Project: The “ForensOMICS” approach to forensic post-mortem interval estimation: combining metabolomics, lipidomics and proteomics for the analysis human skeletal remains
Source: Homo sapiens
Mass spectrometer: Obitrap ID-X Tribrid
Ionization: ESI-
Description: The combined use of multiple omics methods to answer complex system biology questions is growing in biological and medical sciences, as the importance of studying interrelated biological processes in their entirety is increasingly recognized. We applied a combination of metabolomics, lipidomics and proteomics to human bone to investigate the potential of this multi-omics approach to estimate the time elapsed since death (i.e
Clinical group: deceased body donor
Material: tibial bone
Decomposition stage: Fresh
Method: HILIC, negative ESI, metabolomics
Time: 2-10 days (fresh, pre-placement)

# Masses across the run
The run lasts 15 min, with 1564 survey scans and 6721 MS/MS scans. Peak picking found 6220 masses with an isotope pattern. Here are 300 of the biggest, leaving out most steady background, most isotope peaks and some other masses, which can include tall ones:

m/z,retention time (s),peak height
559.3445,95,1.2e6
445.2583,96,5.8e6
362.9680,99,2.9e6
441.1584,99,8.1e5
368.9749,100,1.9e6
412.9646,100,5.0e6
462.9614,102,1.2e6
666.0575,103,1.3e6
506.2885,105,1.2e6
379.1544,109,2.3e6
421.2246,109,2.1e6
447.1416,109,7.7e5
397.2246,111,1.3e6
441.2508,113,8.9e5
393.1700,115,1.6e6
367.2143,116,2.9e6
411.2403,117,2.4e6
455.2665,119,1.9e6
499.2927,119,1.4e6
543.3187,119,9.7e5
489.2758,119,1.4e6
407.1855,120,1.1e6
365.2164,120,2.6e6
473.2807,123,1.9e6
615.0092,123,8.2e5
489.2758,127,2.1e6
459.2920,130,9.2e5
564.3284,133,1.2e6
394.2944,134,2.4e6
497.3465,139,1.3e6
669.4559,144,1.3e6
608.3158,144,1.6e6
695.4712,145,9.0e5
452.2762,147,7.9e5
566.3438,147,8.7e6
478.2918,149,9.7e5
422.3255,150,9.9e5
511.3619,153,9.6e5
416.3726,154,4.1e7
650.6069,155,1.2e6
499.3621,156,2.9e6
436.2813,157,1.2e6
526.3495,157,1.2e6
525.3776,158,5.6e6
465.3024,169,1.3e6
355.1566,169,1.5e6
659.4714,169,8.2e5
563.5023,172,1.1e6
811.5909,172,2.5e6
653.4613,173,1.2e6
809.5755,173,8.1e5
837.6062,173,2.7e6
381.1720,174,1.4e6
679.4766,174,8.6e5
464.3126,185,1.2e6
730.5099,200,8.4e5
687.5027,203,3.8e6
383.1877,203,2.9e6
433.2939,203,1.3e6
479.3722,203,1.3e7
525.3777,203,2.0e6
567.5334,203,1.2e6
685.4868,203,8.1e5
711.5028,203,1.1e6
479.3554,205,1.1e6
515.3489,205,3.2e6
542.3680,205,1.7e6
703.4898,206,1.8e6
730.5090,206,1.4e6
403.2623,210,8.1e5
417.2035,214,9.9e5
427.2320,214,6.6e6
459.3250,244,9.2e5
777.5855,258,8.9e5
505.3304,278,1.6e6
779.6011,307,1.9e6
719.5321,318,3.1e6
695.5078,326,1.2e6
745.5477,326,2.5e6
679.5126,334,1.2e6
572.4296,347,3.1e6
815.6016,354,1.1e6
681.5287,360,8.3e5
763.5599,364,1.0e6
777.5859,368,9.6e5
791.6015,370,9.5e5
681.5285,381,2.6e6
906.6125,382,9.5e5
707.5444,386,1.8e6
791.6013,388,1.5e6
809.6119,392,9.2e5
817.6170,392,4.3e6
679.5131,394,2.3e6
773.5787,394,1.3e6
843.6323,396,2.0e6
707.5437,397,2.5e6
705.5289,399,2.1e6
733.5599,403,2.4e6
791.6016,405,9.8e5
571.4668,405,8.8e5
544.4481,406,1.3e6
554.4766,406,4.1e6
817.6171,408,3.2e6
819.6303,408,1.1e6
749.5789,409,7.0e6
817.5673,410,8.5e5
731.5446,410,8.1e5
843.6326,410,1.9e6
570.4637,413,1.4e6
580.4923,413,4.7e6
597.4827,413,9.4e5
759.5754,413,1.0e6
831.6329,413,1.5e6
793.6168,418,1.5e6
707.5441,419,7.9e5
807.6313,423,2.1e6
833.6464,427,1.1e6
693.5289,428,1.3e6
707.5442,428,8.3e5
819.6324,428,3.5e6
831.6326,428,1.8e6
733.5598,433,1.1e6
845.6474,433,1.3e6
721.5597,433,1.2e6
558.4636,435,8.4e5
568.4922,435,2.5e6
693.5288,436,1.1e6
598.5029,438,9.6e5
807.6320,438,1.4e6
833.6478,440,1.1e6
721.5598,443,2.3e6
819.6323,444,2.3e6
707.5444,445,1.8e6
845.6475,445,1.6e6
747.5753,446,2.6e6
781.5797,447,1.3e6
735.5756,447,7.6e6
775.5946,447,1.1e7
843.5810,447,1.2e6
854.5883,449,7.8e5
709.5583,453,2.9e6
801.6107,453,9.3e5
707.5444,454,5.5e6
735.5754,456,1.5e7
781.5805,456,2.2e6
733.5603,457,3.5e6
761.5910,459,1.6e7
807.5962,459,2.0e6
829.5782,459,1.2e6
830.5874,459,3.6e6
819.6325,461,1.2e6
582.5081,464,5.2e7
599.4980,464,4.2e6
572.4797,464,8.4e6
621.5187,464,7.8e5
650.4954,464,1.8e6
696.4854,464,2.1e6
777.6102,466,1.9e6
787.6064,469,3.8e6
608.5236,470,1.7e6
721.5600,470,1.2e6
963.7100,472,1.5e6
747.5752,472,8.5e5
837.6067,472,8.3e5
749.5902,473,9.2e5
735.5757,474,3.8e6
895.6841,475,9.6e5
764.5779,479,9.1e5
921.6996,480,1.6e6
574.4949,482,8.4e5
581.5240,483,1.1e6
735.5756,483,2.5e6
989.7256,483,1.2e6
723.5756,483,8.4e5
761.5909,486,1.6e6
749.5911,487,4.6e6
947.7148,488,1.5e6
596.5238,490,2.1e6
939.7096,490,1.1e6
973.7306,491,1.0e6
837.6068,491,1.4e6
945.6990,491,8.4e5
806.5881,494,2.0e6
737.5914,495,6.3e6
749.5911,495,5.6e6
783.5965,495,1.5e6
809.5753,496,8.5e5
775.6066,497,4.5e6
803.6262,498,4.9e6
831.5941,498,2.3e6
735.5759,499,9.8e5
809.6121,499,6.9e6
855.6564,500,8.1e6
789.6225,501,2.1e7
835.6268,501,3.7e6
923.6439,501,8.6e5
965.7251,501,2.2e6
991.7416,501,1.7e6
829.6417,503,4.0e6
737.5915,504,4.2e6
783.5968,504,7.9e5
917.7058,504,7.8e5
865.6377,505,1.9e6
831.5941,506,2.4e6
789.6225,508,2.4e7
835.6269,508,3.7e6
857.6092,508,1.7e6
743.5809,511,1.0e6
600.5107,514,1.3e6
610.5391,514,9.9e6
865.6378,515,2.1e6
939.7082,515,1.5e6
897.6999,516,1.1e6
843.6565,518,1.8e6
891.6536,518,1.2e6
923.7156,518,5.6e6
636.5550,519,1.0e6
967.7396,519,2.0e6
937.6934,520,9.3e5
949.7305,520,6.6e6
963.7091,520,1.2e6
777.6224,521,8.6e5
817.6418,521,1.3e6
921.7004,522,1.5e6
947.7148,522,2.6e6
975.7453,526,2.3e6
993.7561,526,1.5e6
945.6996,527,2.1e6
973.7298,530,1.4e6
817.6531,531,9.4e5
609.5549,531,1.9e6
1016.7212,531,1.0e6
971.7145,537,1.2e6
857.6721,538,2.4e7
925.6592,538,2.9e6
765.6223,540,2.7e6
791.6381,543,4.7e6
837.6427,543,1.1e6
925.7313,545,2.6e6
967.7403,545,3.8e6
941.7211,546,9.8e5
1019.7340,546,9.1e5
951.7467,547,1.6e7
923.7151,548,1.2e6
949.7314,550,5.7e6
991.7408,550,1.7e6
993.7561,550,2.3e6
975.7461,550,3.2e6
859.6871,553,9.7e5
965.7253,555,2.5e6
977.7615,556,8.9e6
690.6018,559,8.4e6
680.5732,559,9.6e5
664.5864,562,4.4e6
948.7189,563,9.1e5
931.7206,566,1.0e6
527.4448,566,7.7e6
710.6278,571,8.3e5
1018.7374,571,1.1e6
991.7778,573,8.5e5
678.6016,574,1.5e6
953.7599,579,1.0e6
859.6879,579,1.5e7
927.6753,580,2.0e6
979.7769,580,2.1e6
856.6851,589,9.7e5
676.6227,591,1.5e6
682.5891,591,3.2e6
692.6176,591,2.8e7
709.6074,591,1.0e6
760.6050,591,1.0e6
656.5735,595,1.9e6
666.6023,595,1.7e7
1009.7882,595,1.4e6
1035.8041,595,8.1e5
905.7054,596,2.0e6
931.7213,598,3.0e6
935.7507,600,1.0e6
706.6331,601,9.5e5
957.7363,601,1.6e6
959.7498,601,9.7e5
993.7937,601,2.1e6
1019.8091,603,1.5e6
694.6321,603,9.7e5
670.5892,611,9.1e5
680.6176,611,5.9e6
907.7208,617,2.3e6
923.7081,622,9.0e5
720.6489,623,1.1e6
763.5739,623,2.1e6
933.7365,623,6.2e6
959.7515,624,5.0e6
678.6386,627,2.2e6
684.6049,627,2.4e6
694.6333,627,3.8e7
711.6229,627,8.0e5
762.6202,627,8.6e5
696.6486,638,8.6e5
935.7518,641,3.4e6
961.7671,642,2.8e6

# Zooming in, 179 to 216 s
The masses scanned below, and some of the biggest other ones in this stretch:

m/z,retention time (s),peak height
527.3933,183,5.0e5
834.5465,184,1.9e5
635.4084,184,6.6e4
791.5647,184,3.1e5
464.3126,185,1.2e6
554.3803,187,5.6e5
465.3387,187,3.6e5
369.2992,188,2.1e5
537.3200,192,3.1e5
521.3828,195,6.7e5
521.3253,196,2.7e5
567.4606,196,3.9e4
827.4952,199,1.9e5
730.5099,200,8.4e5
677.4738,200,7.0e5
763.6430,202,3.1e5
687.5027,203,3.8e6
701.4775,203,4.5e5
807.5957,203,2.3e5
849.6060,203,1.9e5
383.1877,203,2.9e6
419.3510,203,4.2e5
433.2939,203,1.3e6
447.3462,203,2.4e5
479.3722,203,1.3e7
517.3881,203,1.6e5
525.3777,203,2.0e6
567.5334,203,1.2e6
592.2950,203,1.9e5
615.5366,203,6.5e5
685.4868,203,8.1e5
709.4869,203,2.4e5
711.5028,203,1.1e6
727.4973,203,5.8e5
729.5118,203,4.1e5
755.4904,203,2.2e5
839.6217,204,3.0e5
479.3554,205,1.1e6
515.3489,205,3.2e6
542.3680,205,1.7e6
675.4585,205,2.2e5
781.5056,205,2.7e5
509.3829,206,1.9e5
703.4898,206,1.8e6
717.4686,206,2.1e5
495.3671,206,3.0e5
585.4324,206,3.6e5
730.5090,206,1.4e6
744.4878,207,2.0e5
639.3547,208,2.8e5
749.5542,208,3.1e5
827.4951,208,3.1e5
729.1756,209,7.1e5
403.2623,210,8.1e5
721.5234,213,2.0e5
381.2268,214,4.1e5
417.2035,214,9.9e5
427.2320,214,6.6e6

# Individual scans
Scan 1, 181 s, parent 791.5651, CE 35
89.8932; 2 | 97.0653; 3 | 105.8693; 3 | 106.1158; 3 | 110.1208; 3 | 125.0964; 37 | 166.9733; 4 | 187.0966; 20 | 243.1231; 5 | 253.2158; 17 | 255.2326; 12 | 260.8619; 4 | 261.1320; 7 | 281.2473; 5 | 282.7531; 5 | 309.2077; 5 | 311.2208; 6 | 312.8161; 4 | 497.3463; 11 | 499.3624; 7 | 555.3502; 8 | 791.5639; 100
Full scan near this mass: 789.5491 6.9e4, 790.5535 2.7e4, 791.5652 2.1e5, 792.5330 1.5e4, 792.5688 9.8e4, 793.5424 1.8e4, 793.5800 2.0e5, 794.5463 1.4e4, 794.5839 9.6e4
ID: Best ion formula, uncertain: C46H79O10-.
Assigned peaks:
- 791.5639 = precursor
- 555.3502 = C30H51O9-
- 499.3624 = C28H51O7-
- 497.3463 = C28H49O7-
- 311.2208 = C18H31O4-
- 309.2077 = C18H29O4-
- 281.2473 = C18H33O2-
- 261.1320 = C12H21O6-
- 255.2326 = C16H31O2-
- 253.2158 = C16H29O2-
- 243.1231 = C12H19O5-
- 187.0966 = C9H15O4-
- 125.0964 = C8H13O-
- 97.0653 = C6H9O-

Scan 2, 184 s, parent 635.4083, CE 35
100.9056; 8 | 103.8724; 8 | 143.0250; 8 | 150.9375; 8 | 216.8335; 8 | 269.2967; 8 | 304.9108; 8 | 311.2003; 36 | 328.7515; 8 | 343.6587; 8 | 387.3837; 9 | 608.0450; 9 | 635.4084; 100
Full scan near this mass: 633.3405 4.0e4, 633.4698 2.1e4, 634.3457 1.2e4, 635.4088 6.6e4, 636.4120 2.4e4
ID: Ion formula C43H55O4-; adduct and structure open. A better scan would help confirm this.

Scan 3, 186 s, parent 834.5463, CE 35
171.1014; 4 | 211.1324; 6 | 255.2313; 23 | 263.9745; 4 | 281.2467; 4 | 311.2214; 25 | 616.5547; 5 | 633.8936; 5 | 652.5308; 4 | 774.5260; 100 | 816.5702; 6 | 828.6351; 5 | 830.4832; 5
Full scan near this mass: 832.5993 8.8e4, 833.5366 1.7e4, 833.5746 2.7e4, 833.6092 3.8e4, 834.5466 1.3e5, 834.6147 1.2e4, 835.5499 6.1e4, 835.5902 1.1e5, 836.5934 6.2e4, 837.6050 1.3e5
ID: Likely the lipid PC 34:2;O2 (C42H80NO10P, [M+HCOO]-). (p = 0.85).
Assigned peaks:
- 774.5260 = C41H77NO10P- (loss of C2H4O2)
- 311.2214 = C18H31O4-
- 281.2467 = C18H33O2-
- 255.2313 = C16H31O2-
- 211.1324 = C12H19O3-
- 171.1014 = C9H15O3-

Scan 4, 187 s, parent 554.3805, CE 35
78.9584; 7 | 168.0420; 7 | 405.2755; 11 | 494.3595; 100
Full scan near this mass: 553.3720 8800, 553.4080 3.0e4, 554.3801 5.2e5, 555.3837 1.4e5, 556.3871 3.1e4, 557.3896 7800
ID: A weak lead: LPC O-18:0, C26H56NO6P, [M+HCOO]-. (p = 0.61).
Assigned peaks:
- 494.3595 = C25H53NO6P- (loss of C2H4O2)
- 405.2755 = C21H42O5P-
- 168.0420 = C4H11NO4P-
- 78.9584 = O3P-

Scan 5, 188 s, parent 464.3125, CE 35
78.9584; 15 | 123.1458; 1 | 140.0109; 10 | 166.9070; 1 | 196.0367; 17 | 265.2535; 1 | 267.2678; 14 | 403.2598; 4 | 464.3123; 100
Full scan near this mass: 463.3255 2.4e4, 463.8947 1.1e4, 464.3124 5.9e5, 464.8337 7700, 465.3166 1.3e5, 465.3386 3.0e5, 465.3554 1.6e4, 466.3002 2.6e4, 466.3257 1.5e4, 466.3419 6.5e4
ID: Ion formula C23H47NO6P-; adduct and structure open. (p = 1.00). Likely class: Glycerophospholipids.
Assigned peaks:
- 464.3123 = precursor
- 403.2598 = C21H40O5P- (loss of C2H7NO)
- 267.2678 = C18H35O-
- 265.2535 = C18H33O-
- 196.0367 = C5H11NO5P-
- 140.0109 = C2H7NO4P-
- 78.9584 = O3P-

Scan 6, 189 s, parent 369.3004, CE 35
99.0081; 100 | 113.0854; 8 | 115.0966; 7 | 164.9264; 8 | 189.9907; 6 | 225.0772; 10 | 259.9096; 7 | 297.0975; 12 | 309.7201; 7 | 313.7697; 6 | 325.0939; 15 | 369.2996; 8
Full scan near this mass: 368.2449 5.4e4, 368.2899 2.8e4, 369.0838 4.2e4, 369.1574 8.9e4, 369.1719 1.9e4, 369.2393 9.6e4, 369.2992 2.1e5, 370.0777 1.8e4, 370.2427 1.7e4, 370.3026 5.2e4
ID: Ion C22H41O4-, likely [M-H]- of C22H42O4; structure open. (p = 0.71) The spectrum may be mixed.
Assigned peaks:
- 369.2996 = precursor
- 99.0081 = C4H3O3-
Structure candidates for C22H42O4 [M-H]-, most likely first:
- 4-octadecoxy-4-oxobutanoic acid, CCCCCCCCCCCCCCCCCCOC(=O)CCC(=O)O: 0.42
- 4-(16-methylheptadecoxy)-4-oxobutanoic acid, CC(C)CCCCCCCCCCCCCCCOC(=O)CCC(=O)O: 0.12
- something else: 0.46

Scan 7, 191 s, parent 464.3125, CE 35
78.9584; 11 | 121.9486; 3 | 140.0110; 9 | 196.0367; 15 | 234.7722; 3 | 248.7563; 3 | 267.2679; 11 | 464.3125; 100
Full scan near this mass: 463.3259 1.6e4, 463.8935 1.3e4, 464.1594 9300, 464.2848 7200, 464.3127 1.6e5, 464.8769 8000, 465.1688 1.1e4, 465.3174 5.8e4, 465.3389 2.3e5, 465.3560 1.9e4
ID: Ion formula C23H47NO6P-; adduct and structure open. (p = 1.00). Likely class: Glycerophospholipids.
Assigned peaks:
- 464.3125 = precursor
- 267.2679 = C18H35O-
- 196.0367 = C5H11NO5P-
- 140.0110 = C2H7NO4P-
- 78.9584 = O3P-

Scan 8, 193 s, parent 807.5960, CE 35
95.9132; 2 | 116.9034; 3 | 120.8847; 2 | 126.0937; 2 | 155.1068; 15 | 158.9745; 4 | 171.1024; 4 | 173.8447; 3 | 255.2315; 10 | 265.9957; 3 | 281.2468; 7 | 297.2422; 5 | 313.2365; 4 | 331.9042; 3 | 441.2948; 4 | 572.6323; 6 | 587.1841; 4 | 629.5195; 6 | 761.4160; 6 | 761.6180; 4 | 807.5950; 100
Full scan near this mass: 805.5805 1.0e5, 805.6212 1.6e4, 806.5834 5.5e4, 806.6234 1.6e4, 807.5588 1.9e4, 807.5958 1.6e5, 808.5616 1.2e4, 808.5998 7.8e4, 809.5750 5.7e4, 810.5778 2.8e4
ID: Best ion formula, uncertain: C47H83O10-. A better scan would help confirm this. (p = 0.70).
Assigned peaks:
- 807.5950 = precursor
- 441.2948 = C28H41O4-
- 313.2365 = C18H33O4-
- 297.2422 = C18H33O3-
- 281.2468 = C18H33O2-
- 255.2315 = C16H31O2-
- 171.1024 = C9H15O3-
- 155.1068 = C9H15O2-

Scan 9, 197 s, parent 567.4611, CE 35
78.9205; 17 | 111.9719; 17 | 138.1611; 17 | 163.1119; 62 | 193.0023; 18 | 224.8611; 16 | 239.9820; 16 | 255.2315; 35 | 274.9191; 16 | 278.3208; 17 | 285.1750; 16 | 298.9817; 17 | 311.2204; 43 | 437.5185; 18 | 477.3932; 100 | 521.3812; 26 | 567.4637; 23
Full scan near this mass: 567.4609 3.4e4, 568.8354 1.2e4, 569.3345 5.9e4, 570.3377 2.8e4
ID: Ion formula C34H63O6-; adduct and structure open. A better scan would help confirm this. (p = 0.93).
Assigned peaks:
- 567.4637 = precursor
- 477.3932 = C30H53O4- (loss of C4H10O2)
- 311.2204 = C18H31O4-
- 255.2315 = C16H31O2-
- 163.1119 = C11H15O-

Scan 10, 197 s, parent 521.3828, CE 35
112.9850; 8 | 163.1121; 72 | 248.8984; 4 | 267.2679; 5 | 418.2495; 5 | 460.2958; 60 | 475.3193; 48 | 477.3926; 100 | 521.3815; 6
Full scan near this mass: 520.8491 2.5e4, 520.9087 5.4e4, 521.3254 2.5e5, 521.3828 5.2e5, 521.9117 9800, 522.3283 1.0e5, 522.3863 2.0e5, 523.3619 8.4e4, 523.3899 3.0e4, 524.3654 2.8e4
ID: Best ion formula, uncertain: C31H53O6-. (p = 0.67).
Assigned peaks:
- 521.3815 = precursor
- 477.3926 = C30H53O4- (loss of CO2)
- 267.2679 = C18H35O-
- 163.1121 = C11H15O-

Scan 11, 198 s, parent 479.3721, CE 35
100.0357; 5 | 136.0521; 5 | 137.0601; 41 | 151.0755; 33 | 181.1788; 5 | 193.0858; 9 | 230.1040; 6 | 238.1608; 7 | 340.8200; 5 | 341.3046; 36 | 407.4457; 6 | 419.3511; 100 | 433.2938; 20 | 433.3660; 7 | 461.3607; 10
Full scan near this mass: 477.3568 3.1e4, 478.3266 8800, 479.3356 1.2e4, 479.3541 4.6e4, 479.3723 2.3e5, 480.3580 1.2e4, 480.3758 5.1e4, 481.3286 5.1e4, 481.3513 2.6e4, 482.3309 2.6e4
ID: Best ion formula, uncertain: C29H51O5-. (p = 0.81).
Assigned peaks:
- 461.3607 = C29H49O4- (loss of H2O)
- 433.3660 = C28H49O3- (loss of CH2O2)
- 419.3511 = C27H47O3- (loss of C2H4O2)
- 341.3046 = C21H41O3-
- 193.0858 = C11H13O3-
- 151.0755 = C9H11O2-
- 137.0601 = C8H9O2-

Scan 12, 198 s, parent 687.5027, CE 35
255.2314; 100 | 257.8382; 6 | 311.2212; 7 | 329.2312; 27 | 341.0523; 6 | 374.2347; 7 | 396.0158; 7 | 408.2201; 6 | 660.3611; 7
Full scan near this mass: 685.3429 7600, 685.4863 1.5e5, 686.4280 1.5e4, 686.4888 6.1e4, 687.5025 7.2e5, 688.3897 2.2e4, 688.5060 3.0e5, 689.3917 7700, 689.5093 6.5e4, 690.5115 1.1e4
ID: Ion formula C38H71O10-; adduct and structure open. (p = 0.99).
Assigned peaks:
- 329.2312 = C18H33O5-
- 311.2212 = C18H31O4-
- 255.2314 = C16H31O2-

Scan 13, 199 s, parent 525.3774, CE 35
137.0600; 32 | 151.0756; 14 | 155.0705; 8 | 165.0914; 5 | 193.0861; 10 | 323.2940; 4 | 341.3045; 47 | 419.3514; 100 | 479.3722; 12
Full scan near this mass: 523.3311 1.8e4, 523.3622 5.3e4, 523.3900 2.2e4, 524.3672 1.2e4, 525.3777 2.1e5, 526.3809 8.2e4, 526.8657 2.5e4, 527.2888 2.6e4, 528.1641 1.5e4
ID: Ion formula C30H53O7-; adduct and structure open. (p = 0.99).
Assigned peaks:
- 479.3722 = C29H51O5- (loss of CH2O2)
- 419.3514 = C27H47O3-
- 341.3045 = C21H41O3-
- 323.2940 = C21H39O2-
- 193.0861 = C11H13O3-
- 165.0914 = C10H13O2-
- 155.0705 = C8H11O3-
- 151.0756 = C9H11O2-
- 137.0600 = C8H9O2-

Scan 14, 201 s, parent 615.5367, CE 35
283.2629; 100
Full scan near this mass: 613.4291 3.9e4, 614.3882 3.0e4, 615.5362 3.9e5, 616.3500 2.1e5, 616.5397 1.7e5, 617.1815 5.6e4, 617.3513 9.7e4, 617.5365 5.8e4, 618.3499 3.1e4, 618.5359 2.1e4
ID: Ion formula C40H71O4-; adduct and structure open. A better scan would help confirm this. (p = 0.92).
Assigned peaks:
- 283.2629 = C18H35O2-

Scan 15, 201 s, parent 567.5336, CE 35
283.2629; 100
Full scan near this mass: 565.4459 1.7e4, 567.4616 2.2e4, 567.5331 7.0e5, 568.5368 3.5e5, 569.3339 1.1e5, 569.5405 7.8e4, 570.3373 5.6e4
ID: Ion formula C36H71O4-; adduct and structure open. A better scan would help confirm this. (p = 0.94).
Assigned peaks:
- 283.2629 = C18H35O2-

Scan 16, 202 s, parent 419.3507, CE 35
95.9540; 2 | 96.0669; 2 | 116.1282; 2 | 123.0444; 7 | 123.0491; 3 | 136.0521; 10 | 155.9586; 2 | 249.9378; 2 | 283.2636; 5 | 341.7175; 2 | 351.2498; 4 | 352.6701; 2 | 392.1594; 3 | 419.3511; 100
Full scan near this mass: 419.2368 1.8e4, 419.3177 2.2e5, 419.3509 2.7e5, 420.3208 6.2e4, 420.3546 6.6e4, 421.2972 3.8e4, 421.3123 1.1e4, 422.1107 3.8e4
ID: Elutes with scan 11, which has this ion among its fragments, so it may be a piece formed before the scan. From this scan alone: Best ion formula, uncertain: C27H47O3-. This ion alone may not settle the call.

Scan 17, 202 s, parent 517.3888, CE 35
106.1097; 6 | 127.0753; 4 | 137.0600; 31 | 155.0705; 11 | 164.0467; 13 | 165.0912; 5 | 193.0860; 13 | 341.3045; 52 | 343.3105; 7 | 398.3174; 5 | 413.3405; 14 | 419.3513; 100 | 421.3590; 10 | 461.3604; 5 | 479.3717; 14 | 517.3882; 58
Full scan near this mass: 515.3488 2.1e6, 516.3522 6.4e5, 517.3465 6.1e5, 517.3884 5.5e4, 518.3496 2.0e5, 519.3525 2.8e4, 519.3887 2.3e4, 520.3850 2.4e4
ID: Best ion formula, uncertain: C32H53O5-. (p = 0.63) The spectrum may be mixed.
Assigned peaks:
- 517.3882 = precursor
- 479.3717 = C29H51O5- (loss of C3H2)
- 461.3604 = C29H49O4- (loss of C3H4O)
- 419.3513 = C27H47O3- (loss of C5H6O2)
- 413.3405 = C28H45O2-
- 341.3045 = C21H41O3-
- 193.0860 = C11H13O3-
- 165.0912 = C10H13O2-
- 155.0705 = C8H11O3-
- 137.0600 = C8H9O2-
- 127.0753 = C7H11O2-

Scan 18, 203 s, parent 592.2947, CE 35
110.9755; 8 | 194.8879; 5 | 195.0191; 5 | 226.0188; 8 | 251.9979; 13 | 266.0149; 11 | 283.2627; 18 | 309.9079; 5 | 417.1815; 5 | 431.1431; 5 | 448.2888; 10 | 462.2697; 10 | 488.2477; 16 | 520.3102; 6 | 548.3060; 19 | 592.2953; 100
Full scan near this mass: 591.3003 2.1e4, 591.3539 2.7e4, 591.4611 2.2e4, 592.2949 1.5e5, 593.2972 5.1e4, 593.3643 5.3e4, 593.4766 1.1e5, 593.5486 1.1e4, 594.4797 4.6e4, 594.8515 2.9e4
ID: Neutral losses: CO2 to 548.3060. Formula candidates: C28H50NO8S2-, score 0.14. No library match.

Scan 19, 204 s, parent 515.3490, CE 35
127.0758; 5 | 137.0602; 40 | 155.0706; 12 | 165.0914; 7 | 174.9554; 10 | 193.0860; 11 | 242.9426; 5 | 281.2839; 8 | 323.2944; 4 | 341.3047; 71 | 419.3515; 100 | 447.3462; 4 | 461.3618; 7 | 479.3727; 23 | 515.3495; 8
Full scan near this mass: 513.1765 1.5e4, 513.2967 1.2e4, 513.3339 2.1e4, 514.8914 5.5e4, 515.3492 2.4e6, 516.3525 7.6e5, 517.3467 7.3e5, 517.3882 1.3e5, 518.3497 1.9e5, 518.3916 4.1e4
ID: Comes out with scan 13, and the two masses fit one molecule, C29H52O5, as [M+HCOO]- there and [M+Cl]- here. That would make the ion C29H52ClO5-.
Assigned peaks:
- 515.3495 = precursor
- 479.3727 = C29H51O5- (loss of HCl)
- 461.3618 = C29H49O4-
- 447.3462 = C28H47O4-
- 419.3515 = C27H47O3- (loss of C2H5ClO2)
- 341.3047 = C21H41O3-
- 323.2944 = C21H39O2-
- 281.2839 = C19H37O-
- 193.0860 = C11H13O3-
- 165.0914 = C10H13O2-
- 155.0706 = C8H11O3-
- 137.0602 = C8H9O2-
- 127.0758 = C7H11O2-

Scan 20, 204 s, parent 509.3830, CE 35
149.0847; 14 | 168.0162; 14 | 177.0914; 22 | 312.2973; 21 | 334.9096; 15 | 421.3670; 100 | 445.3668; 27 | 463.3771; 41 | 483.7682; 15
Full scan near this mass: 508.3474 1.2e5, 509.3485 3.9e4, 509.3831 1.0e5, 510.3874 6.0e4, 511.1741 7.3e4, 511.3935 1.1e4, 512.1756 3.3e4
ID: Ion formula C30H53O6-; adduct and structure open. (p = 0.97).
Assigned peaks:
- 463.3771 = C29H51O4- (loss of CH2O2)
- 445.3668 = C29H49O3- (loss of CH2O2 + H2O)
- 421.3670 = C27H49O3- (loss of C3H4O3)
- 177.0914 = C11H13O2-

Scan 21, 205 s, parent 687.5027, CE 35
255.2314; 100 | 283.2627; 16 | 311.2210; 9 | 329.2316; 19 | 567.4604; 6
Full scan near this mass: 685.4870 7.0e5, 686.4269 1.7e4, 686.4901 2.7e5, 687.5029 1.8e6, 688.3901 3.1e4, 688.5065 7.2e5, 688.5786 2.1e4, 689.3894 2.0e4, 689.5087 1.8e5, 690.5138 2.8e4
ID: Ion formula C38H71O10-; adduct and structure open. (p = 0.99).
Assigned peaks:
- 567.4604 = C34H63O6-
- 329.2316 = C18H33O5-
- 311.2210 = C18H31O4-
- 283.2627 = C18H35O2-
- 255.2314 = C16H31O2-

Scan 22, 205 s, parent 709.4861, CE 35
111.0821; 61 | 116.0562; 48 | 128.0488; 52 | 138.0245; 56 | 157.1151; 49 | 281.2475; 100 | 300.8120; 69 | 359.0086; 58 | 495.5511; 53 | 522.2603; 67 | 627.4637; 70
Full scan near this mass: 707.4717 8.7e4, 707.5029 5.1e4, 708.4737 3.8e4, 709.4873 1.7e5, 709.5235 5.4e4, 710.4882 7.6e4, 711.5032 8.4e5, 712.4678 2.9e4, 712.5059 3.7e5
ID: Ion formula C38H70NaO10-; adduct and structure open. This ion alone may not settle the call.

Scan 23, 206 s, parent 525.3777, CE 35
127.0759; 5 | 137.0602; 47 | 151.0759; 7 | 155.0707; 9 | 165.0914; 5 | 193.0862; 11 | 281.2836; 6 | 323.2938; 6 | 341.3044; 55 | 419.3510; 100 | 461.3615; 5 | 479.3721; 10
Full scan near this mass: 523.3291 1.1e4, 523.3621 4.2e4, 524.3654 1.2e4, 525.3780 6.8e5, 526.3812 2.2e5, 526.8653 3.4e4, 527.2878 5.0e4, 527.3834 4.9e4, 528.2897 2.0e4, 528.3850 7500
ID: Ion formula C30H53O7-; adduct and structure open. (p = 0.99).
Assigned peaks:
- 479.3721 = C29H51O5- (loss of CH2O2)
- 461.3615 = C29H49O4- (loss of CH2O2 + H2O)
- 419.3510 = C27H47O3-
- 341.3044 = C21H41O3-
- 323.2938 = C21H39O2-
- 281.2836 = C19H37O-
- 193.0862 = C11H13O3-
- 165.0914 = C10H13O2-
- 155.0707 = C8H11O3-
- 151.0759 = C9H11O2-
- 137.0602 = C8H9O2-
- 127.0759 = C7H11O2-

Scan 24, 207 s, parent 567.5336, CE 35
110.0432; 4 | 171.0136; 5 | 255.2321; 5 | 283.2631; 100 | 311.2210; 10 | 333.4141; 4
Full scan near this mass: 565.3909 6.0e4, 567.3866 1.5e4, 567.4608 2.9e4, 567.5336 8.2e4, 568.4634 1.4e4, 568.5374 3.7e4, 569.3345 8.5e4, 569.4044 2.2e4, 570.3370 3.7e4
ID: Ion formula C36H71O4-; adduct and structure open. (p = 0.98).
Assigned peaks:
- 283.2631 = C18H35O2-
- 255.2321 = C16H31O2-

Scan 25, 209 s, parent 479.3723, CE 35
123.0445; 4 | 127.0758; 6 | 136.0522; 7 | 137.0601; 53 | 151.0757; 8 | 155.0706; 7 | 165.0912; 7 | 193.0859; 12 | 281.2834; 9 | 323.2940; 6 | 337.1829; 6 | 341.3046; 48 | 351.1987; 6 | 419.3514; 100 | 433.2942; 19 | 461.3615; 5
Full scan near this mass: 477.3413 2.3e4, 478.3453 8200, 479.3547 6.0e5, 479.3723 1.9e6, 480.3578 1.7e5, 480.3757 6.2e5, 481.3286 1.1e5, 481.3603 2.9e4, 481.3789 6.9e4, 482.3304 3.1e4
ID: Appears at about the same time as scan 13, and the two masses fit one molecule, C29H52O5, as [M+HCOO]- there and [M-H]- here. The ion is then C29H51O5-.
Assigned peaks:
- 461.3615 = C29H49O4- (loss of H2O)
- 419.3514 = C27H47O3- (loss of C2H4O2)
- 341.3046 = C21H41O3-
- 323.2940 = C21H39O2-
- 281.2834 = C19H37O-
- 193.0859 = C11H13O3-
- 165.0912 = C10H13O2-
- 155.0706 = C8H11O3-
- 151.0757 = C9H11O2-
- 137.0601 = C8H9O2-
- 127.0758 = C7H11O2-
- 123.0445 = C7H7O2-

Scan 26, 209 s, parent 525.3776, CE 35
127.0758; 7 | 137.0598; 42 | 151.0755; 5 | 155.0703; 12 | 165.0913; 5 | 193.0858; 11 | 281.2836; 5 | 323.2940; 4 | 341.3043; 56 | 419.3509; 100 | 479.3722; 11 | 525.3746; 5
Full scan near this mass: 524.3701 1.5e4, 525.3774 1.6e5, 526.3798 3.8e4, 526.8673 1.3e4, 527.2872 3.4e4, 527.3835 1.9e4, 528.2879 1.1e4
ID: Ion formula C30H53O7-; adduct and structure open. (p = 0.99).
Assigned peaks:
- 525.3746 = precursor
- 479.3722 = C29H51O5- (loss of CH2O2)
- 419.3509 = C27H47O3-
- 341.3043 = C21H41O3-
- 323.2940 = C21H39O2-
- 281.2836 = C19H37O-
- 193.0858 = C11H13O3-
- 165.0913 = C10H13O2-
- 155.0703 = C8H11O3-
- 151.0755 = C9H11O2-
- 137.0598 = C8H9O2-
- 127.0758 = C7H11O2-

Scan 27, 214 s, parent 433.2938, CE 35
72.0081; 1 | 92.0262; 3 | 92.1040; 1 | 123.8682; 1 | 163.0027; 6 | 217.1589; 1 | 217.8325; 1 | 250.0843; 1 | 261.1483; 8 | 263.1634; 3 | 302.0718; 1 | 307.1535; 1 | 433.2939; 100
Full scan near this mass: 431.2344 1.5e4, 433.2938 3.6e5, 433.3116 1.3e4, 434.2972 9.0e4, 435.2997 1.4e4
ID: Ion C26H41O5-, likely [M-H]- of C26H42O5; structure open. (p = 0.91). Likely class: Benzene and substituted derivatives.
Assigned peaks:
- 433.2939 = precursor
- 307.1535 = C17H23O5-
- 263.1634 = C16H23O3-
- 261.1483 = C16H21O3-
- 217.1589 = C15H21O-
Structure candidates for C26H42O5 [M-H]-, most likely first:
- bis(7-methyloctyl) 4-hydroxybenzene-1,2-dicarboxylate, CC(C)CCCCCCOC(=O)c1ccc(O)cc1C(=O)OCCCCCCC(C)C: 0.18
- CCCCCCCCCOC(=O)c1ccc(O)cc1C(=O)OCCCCCCCCC (in silico): 0.03
- something else: 0.79

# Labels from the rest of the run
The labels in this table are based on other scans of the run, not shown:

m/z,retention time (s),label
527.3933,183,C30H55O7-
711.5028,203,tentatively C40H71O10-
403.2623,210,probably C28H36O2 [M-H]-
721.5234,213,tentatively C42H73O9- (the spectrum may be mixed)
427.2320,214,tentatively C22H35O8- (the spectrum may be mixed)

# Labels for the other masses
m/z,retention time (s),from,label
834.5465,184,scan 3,"likely PC 34:2;O2, C42H80NO10P [M+HCOO]-"
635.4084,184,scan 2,probably C43H55O4-
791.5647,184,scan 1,tentatively C46H79O10-
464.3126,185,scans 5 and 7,C23H47NO6P-
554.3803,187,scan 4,"tentatively LPC O-18:0, C26H56NO6P [M+HCOO]-"
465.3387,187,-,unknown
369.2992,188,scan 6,probably C22H42O4 [M-H]- (the spectrum may be mixed)
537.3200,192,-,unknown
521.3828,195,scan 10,tentatively C31H53O6-
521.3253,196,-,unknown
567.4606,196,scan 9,probably C34H63O6-
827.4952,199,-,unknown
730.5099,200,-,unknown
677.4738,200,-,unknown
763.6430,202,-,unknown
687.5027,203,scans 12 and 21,C38H71O10-
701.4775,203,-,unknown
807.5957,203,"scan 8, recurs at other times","tentatively C47H83O10- (perhaps background, or a peak's tail)"
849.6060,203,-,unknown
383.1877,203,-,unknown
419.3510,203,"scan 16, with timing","C27H47O3-, probably an in-source fragment of the molecule that gives 479.3722 (tentatively C29H51O5-)"
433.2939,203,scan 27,probably C26H42O5 [M-H]-
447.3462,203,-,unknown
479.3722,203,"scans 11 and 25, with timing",probably [M-H]- of the molecule that gives 515.3489 (tentatively C29H52O5)
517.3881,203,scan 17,tentatively C32H53O5- (the spectrum may be mixed)
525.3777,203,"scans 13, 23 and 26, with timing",probably [M+HCOO]- of the molecule that gives 515.3489 (tentatively C29H52O5)
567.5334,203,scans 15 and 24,probably C36H71O4-
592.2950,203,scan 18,unknown
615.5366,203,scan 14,probably C40H71O4-
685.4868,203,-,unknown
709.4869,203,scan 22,probably C38H70NaO10-
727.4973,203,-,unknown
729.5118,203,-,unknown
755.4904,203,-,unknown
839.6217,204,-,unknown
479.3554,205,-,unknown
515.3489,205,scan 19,"tentatively C29H52ClO5-, which with 479.3722, 525.3777 and 542.3680 fits [M+Cl]- of C29H52O5"
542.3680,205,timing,probably [M+NO3]- of the molecule that gives 515.3489 (tentatively C29H52O5)
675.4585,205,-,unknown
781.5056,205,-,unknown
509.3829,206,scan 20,C30H53O6-
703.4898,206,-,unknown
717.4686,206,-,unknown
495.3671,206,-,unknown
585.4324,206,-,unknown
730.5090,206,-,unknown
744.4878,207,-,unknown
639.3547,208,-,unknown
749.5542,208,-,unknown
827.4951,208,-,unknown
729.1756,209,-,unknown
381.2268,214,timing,probably [M-H]- of the molecule that gives 427.2320 (tentatively C21H34O6)
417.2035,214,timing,probably [M+Cl]- of the molecule that gives 427.2320 (tentatively C21H34O6)

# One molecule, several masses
- At 205 s, 4 masses probably come from one molecule, C29H52O5: 515.3489 [M+Cl]-, 479.3722 [M-H]-, 525.3777 [M+HCOO]- and 542.3680 [M+NO3]-.
- At 214 s, 3 masses probably come from one molecule, C21H34O6: 427.2320 [M+HCOO]-, 381.2268 [M-H]- and 417.2035 [M+Cl]-.